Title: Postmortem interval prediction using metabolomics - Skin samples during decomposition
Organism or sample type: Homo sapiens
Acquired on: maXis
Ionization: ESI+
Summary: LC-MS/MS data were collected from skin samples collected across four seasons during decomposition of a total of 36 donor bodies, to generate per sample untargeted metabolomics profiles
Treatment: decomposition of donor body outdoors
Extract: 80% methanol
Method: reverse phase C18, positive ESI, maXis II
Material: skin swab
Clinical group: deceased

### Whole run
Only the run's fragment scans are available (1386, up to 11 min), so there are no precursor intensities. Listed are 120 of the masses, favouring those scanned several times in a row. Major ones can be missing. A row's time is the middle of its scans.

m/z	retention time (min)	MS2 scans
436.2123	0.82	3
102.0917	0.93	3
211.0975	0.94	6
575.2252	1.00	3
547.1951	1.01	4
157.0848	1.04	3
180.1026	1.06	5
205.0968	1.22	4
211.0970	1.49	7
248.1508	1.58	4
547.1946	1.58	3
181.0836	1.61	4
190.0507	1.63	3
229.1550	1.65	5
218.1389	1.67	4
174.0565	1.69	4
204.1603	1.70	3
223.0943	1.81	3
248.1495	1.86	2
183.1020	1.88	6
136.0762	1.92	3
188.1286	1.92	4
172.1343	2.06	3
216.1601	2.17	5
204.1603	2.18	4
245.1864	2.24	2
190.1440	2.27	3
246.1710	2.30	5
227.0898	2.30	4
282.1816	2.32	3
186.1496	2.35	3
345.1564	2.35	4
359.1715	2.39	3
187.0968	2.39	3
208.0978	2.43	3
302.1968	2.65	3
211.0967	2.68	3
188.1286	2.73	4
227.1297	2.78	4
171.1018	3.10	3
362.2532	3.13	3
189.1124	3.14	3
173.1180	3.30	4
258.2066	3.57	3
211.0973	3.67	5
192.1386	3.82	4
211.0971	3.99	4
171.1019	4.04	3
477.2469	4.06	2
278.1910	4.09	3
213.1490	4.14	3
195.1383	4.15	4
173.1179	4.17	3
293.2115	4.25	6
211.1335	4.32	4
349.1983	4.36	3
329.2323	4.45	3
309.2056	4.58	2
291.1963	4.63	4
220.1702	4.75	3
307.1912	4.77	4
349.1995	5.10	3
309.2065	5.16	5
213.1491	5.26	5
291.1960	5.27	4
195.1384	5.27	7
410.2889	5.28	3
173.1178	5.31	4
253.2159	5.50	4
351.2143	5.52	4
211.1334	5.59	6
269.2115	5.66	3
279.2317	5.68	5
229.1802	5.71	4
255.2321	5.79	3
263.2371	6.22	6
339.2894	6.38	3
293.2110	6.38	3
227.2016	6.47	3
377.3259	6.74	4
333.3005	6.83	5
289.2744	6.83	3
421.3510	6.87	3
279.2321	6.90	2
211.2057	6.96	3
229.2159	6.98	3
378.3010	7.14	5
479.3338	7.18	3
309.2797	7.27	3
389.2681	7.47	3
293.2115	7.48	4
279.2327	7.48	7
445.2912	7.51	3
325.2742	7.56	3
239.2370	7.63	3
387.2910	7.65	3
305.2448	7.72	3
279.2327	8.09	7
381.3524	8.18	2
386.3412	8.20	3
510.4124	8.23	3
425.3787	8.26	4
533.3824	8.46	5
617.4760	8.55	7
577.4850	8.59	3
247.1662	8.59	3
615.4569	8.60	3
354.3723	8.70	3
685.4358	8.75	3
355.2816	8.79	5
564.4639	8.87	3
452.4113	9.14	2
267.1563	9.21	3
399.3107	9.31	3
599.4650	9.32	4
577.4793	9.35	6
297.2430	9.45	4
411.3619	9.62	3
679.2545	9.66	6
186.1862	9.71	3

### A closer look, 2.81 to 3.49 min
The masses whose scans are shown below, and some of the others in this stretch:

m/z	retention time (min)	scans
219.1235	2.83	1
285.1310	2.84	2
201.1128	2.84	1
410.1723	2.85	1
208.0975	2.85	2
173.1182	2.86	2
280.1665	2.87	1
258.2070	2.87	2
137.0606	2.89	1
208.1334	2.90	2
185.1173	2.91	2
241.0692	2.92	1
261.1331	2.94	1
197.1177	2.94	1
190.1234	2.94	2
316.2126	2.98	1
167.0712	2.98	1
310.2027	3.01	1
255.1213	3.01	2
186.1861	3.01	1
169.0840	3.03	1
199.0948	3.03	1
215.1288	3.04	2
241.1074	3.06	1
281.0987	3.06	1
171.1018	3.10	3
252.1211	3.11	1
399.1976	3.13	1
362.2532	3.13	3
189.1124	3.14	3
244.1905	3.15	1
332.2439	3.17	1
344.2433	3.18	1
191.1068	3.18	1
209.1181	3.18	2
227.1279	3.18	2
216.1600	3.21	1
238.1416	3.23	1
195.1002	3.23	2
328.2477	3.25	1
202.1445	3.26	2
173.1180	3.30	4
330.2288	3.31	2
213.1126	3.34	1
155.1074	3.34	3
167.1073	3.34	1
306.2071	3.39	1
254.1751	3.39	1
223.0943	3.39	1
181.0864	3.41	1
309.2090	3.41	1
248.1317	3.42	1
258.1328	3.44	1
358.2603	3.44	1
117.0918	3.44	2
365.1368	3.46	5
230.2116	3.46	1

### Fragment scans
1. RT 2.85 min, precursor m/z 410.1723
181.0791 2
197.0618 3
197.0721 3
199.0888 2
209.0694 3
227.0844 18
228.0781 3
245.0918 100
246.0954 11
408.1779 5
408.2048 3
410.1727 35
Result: Tentative formulas, best first: C19H28N3O5S+, score 0.08. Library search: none.

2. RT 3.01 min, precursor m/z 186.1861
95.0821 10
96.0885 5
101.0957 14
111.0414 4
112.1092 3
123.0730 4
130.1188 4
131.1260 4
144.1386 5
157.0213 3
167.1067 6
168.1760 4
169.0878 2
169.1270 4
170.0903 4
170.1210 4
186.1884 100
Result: Neutral losses: H2O to 168.1760, C3H6 to 144.1386. Fragments with one fitting formula: 168.1760 C11H22N+. No confident formula. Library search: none.

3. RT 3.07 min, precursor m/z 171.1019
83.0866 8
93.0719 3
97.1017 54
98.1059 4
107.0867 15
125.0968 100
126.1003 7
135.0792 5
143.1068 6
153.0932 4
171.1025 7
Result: Composition C9H15O3+; not identified further.
Peak formulas, by exact mass: 83.0866 = C6H11+ (loss of C3H4O3) | 97.1017 = C7H13+ (loss of C2H2O3) | 107.0867 = C8H11+ (loss of CH2O2 + H2O) | 125.0968 = C8H13O+ (loss of CH2O2) | 135.0792 = C9H11O+ (loss of 2 H2O) | 143.1068 = C8H15O2+ (loss of CO) | 171.1025 = C9H15O3+ precursor

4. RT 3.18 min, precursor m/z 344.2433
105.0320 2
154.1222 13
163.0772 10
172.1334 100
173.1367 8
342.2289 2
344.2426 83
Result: Best ion formula, uncertain: C18H34NO5+.
Peak formulas, by exact mass: 154.1222 = C9H16NO+ | 163.0772 = C10H11O2+ | 172.1334 = C9H18NO2+ | 344.2426 = C18H34NO5+ precursor

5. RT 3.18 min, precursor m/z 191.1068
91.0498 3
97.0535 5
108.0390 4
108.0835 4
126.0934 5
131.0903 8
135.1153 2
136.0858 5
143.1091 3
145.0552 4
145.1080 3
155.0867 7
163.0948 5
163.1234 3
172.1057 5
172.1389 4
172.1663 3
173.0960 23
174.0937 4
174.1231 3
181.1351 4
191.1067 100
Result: Best ion formula, uncertain: C12H15O2+.

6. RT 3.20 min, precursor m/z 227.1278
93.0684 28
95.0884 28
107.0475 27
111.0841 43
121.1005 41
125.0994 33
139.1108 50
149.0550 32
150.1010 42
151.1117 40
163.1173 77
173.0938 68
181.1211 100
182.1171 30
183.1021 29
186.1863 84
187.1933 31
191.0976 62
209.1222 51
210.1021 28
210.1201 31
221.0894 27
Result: Neutral losses: NH3 to 210.1021. No confident formula. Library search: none.

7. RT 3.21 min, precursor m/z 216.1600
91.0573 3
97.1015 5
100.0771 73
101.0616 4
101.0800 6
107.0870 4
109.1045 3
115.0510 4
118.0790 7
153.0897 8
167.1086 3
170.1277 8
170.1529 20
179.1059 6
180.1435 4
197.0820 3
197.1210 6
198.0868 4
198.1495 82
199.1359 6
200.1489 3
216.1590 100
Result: C11H22NO3+; most likely C11H21NO3 as [M+H]+. No structure assigned.
Peak formulas, by exact mass: 97.1015 = C7H13+ | 100.0771 = C5H10NO+ | 107.0870 = C8H11+ | 153.0897 = C9H13O2+ | 170.1529 = C10H20NO+ (loss of CH2O2) | 198.1495 = C11H20NO2+ (loss of H2O) | 216.1590 = C11H22NO3+ precursor

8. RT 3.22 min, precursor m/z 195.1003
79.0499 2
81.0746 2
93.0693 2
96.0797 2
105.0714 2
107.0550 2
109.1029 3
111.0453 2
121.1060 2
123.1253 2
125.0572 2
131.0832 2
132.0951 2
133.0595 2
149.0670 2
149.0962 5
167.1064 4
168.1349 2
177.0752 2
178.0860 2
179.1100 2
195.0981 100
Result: Neutral losses: CO to 167.1064, CH2O2 to 149.0962. Fragments with one fitting formula: 109.1029 C8H13+. No confident formula. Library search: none.

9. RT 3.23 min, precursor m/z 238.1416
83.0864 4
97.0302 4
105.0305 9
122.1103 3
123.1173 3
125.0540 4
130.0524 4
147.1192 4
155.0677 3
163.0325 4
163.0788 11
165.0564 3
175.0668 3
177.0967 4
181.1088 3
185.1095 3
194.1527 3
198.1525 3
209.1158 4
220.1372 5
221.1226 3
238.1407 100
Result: Elutes with scan 7, and together they fit one molecule, C11H21NO3, as [M+H]+ there and [M+Na]+ here. That would make the ion C11H21NNaO3+.

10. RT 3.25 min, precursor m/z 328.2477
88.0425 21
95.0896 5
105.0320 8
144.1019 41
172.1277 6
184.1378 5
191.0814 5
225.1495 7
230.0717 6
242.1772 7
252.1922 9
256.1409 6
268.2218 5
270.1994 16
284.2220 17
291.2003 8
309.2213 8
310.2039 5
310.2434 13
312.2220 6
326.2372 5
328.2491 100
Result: Best ion formula, uncertain: C18H34NO4+.

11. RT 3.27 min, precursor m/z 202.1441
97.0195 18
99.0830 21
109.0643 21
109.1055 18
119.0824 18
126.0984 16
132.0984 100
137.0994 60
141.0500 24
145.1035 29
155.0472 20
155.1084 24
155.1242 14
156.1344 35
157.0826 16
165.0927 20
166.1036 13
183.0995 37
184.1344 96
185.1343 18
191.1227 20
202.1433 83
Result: Composition C10H20NO3+; not identified further. A better scan would help confirm this. Some main peaks are unassigned, so the spectrum may be mixed.

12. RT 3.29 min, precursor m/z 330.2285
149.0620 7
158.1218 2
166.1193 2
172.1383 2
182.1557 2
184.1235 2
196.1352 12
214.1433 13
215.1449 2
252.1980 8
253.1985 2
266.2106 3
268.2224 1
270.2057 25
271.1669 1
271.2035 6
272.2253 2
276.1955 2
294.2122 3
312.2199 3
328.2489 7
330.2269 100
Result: Best ion formula, uncertain: C17H32NO5+.
Peak formulas, by exact mass: 182.1557 = C11H20NO+ | 196.1352 = C11H18NO2+ | 214.1433 = C11H20NO3+ | 252.1980 = C15H26NO2+ (loss of C2H6O3) | 266.2106 = C16H28NO2+ (loss of CH2O2 + H2O) | 270.2057 = C15H28NO3+ (loss of C2H4O2) | 272.2253 = C15H30NO3+ (loss of C2H2O2) | 276.1955 = C17H26NO2+ (loss of 3 H2O) | 312.2199 = C17H30NO4+ (loss of H2O) | 330.2269 = C17H32NO5+ precursor

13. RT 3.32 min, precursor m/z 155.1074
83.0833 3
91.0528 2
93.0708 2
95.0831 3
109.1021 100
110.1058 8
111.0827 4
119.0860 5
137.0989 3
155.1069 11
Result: C9H15O2+; most likely C9H14O2 as [M+H]+. No structure assigned.
Peak formulas, by exact mass: 109.1021 = C8H13+ (loss of CH2O2) | 119.0860 = C9H11+ (loss of 2 H2O) | 155.1069 = C9H15O2+ precursor
Ranked candidates for C9H14O2 [M+H]+: 2-nonen-4-olide, CCCCCC1C=CC(=O)O1 (0.43) | 2-butan-2-yl-2,3-dihydropyran-6-one, CCC(C)C1CC=CC(=O)O1 (0.05) | 2-butyl-3-methyl-2H-furan-5-one, CCCCC1OC(=O)C=C1C (0.03) | other (0.49)

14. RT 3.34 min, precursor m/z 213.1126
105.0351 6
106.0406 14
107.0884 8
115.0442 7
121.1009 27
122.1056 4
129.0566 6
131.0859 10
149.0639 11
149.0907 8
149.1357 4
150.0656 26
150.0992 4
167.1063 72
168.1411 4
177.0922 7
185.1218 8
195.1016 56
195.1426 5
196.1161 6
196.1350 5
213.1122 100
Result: C11H17O4+; most likely C11H16O4 as [M+H]+. No structure assigned. A better scan would help confirm this.
Peak formulas, by exact mass: 105.0351 = C7H5O+ | 121.1009 = C9H13+ (loss of C2H4O4) | 131.0859 = C10H11+ | 167.1063 = C10H15O2+ (loss of CH2O2) | 177.0922 = C11H13O2+ (loss of 2 H2O) | 195.1016 = C11H15O3+ (loss of H2O) | 213.1122 = C11H17O4+ precursor

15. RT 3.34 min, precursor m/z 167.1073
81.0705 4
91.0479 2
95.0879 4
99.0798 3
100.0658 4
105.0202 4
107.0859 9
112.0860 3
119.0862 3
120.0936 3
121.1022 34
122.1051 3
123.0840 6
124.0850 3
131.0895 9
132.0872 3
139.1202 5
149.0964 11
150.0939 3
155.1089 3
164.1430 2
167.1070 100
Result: C10H15O2+; most likely C10H14O2 as [M+H]+. No structure assigned.
Peak formulas, by exact mass: 81.0705 = C6H9+ (loss of C4H6O2) | 99.0798 = C6H11O+ (loss of C4H4O) | 107.0859 = C8H11+ (loss of C2H4O2) | 119.0862 = C9H11+ (loss of CH4O2) | 121.1022 = C9H13+ (loss of CH2O2) | 149.0964 = C10H13O+ (loss of H2O) | 167.1070 = C10H15O2+ precursor
Ranked candidates for C10H14O2 [M+H]+: Nepetalactone, CC1=COC(=O)C2C(C)CCC12 (0.29) | C=C(C)C1CC(=O)C2(C)OC2C1 (0.07) | 11-oxatricyclo[4.3.2.01,5]undecan-10-one, O=C1OC2CCCC13CCCC23 (0.06) | other (0.58)

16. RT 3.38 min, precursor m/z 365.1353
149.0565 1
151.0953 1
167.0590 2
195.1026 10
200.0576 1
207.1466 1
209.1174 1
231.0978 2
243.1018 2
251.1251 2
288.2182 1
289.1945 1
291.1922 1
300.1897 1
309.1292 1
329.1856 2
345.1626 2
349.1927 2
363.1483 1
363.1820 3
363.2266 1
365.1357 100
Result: Composition C20H22NaO5+; not identified further. Another ion of the same compound would help confirm this.

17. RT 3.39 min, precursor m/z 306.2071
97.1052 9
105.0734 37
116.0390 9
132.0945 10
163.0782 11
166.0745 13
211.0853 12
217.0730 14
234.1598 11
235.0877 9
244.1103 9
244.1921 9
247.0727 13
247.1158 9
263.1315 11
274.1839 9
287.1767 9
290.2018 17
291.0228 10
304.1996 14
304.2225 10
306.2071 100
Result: Best ion formula, uncertain: C18H28NO3+. A better scan would help confirm this.

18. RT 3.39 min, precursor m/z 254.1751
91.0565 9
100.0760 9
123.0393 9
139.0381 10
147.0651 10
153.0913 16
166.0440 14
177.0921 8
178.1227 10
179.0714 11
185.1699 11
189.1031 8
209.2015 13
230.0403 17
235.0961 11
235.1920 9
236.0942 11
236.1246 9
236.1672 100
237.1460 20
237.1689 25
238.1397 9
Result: Neutral losses: H2O to 236.1672. Tentative formulas, best first: C14H24NO3+, score 0.77. If right, neutral C14H23NO3, [M+H]+. Assuming C14H24NO3+: assigned product ions: 237.1460 C14H21O3+, 236.1672 C14H22NO2+, 178.1227 C11H16NO+, 177.0921 C11H13O2+, 153.0913 C9H13O2+, 139.0381 C7H7O3+, 100.0760 C5H10NO+. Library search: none.

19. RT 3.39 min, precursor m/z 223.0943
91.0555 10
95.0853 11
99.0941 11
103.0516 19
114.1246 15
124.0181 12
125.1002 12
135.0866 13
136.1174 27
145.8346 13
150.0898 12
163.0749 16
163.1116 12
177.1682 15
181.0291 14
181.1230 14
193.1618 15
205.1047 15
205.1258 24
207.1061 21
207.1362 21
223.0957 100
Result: Best ion formula, uncertain: C12H15O4+. A better scan would help confirm this.

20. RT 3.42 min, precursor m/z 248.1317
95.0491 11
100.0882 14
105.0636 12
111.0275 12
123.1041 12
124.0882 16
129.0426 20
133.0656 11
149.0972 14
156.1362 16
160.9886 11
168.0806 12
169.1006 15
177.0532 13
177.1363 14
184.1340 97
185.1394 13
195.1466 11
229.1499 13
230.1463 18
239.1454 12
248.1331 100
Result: Tentative formulas, best first: C11H22NO3S+, score 0.10. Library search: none.

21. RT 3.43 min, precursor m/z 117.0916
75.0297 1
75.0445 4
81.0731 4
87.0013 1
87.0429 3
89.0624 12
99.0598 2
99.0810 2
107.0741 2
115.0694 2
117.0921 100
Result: Composition C6H13O2+; not identified further. A better scan would help confirm this.

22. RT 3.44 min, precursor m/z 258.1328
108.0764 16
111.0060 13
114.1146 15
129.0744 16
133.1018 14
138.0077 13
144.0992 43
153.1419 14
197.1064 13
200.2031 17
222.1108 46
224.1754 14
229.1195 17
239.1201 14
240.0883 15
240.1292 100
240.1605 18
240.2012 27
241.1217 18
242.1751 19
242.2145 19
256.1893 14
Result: Neutral losses: 2 H2O to 222.1108. Fragments with one fitting formula: 133.1018 C10H13+. No confident formula. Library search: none.

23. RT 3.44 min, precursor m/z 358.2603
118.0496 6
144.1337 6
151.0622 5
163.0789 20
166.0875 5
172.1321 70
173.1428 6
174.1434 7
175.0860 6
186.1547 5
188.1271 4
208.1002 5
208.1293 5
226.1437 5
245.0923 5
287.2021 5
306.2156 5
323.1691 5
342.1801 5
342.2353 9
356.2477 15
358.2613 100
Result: Fragments with one fitting formula: 118.0496 C4H8NO3+. No confident formula. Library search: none.

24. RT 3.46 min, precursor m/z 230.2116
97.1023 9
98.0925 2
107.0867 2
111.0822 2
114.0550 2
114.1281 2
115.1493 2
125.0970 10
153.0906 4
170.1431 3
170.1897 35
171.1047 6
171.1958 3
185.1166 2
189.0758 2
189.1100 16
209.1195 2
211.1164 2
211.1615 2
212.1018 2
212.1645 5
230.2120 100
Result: Best ion formula, uncertain: C13H28NO2+.
Peak formulas, by exact mass: 97.1023 = C7H13+ | 107.0867 = C8H11+ | 111.0822 = C7H11O+ | 114.1281 = C7H16N+ | 115.1493 = C8H19+ | 125.0970 = C8H13O+ | 170.1897 = C11H24N+ (loss of C2H4O2) | 230.2120 = C13H28NO2+ precursor

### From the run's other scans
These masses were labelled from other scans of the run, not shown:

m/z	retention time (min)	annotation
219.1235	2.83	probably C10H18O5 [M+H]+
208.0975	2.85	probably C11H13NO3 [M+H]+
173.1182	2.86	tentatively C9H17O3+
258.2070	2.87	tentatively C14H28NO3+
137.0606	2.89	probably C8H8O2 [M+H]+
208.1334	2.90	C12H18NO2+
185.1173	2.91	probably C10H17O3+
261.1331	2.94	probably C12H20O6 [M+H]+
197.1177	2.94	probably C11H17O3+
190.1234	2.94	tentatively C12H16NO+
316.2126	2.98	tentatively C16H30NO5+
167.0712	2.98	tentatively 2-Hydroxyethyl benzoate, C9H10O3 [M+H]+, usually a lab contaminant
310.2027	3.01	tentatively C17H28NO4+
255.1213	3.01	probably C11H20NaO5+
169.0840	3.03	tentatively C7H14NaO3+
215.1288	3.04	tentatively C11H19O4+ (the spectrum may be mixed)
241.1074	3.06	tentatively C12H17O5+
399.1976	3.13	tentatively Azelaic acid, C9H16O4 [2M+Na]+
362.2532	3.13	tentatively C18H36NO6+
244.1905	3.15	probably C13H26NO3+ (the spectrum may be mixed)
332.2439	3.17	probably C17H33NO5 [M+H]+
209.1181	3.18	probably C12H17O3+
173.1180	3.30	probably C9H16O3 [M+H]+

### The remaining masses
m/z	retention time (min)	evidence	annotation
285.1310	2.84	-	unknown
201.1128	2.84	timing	probably [M+H-H2O]+ of the molecule that gives 219.1235 (C10H18O5)
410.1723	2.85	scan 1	unknown
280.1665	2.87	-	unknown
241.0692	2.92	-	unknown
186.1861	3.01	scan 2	unknown
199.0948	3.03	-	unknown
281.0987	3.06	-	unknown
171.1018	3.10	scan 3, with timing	probably [M+H-H2O]+ of the molecule that gives 399.1976 (tentatively Azelaic acid)
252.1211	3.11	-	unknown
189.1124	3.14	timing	probably [M+H]+ of the molecule that gives 399.1976 (tentatively Azelaic acid)
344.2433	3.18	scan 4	tentatively C18H34NO5+
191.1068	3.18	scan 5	tentatively C12H15O2+
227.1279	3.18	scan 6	unknown
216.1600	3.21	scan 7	probably C11H21NO3 [M+H]+
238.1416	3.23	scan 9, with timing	probably [M+Na]+ of the molecule that gives 216.1600 (C11H21NO3)
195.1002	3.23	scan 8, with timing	probably [M+Na]+ of the molecule that gives 173.1180 (C9H16O3)
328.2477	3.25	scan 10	tentatively C18H34NO4+
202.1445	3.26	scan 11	probably C10H20NO3+ (the spectrum may be mixed)
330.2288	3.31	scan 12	tentatively C17H32NO5+
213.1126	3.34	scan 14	probably C11H16O4 [M+H]+
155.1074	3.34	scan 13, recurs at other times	probably C9H14O2 [M+H]+ (perhaps background, or a peak's tail)
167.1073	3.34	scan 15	probably C10H14O2 [M+H]+
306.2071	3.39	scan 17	tentatively C18H28NO3+
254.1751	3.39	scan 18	unknown
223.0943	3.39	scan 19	tentatively C12H15O4+
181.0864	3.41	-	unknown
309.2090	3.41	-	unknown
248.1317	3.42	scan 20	unknown
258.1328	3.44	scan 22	unknown
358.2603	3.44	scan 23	unknown
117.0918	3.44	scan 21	probably C6H13O2+
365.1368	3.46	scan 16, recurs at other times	probably C20H22NaO5+ (perhaps background, or a peak's tail)
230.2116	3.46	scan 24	tentatively C13H28NO2+

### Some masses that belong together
- At 2.83 min, 2 masses probably come from one molecule, C10H18O5: 219.1235 [M+H]+ and 201.1128 [M+H-H2O]+.
- At 3.13 min, 3 masses probably come from one molecule, tentatively Azelaic acid (C9H16O4): 399.1976 [2M+Na]+, 189.1124 [M+H]+ and 171.1018 [M+H-H2O]+.
- At 3.21 min, 2 masses probably come from one molecule, C11H21NO3: 216.1600 [M+H]+ and 238.1416 [M+Na]+.
- At 3.30 min, 2 masses probably come from one molecule, C9H16O3: 173.1180 [M+H]+ and 195.1002 [M+Na]+.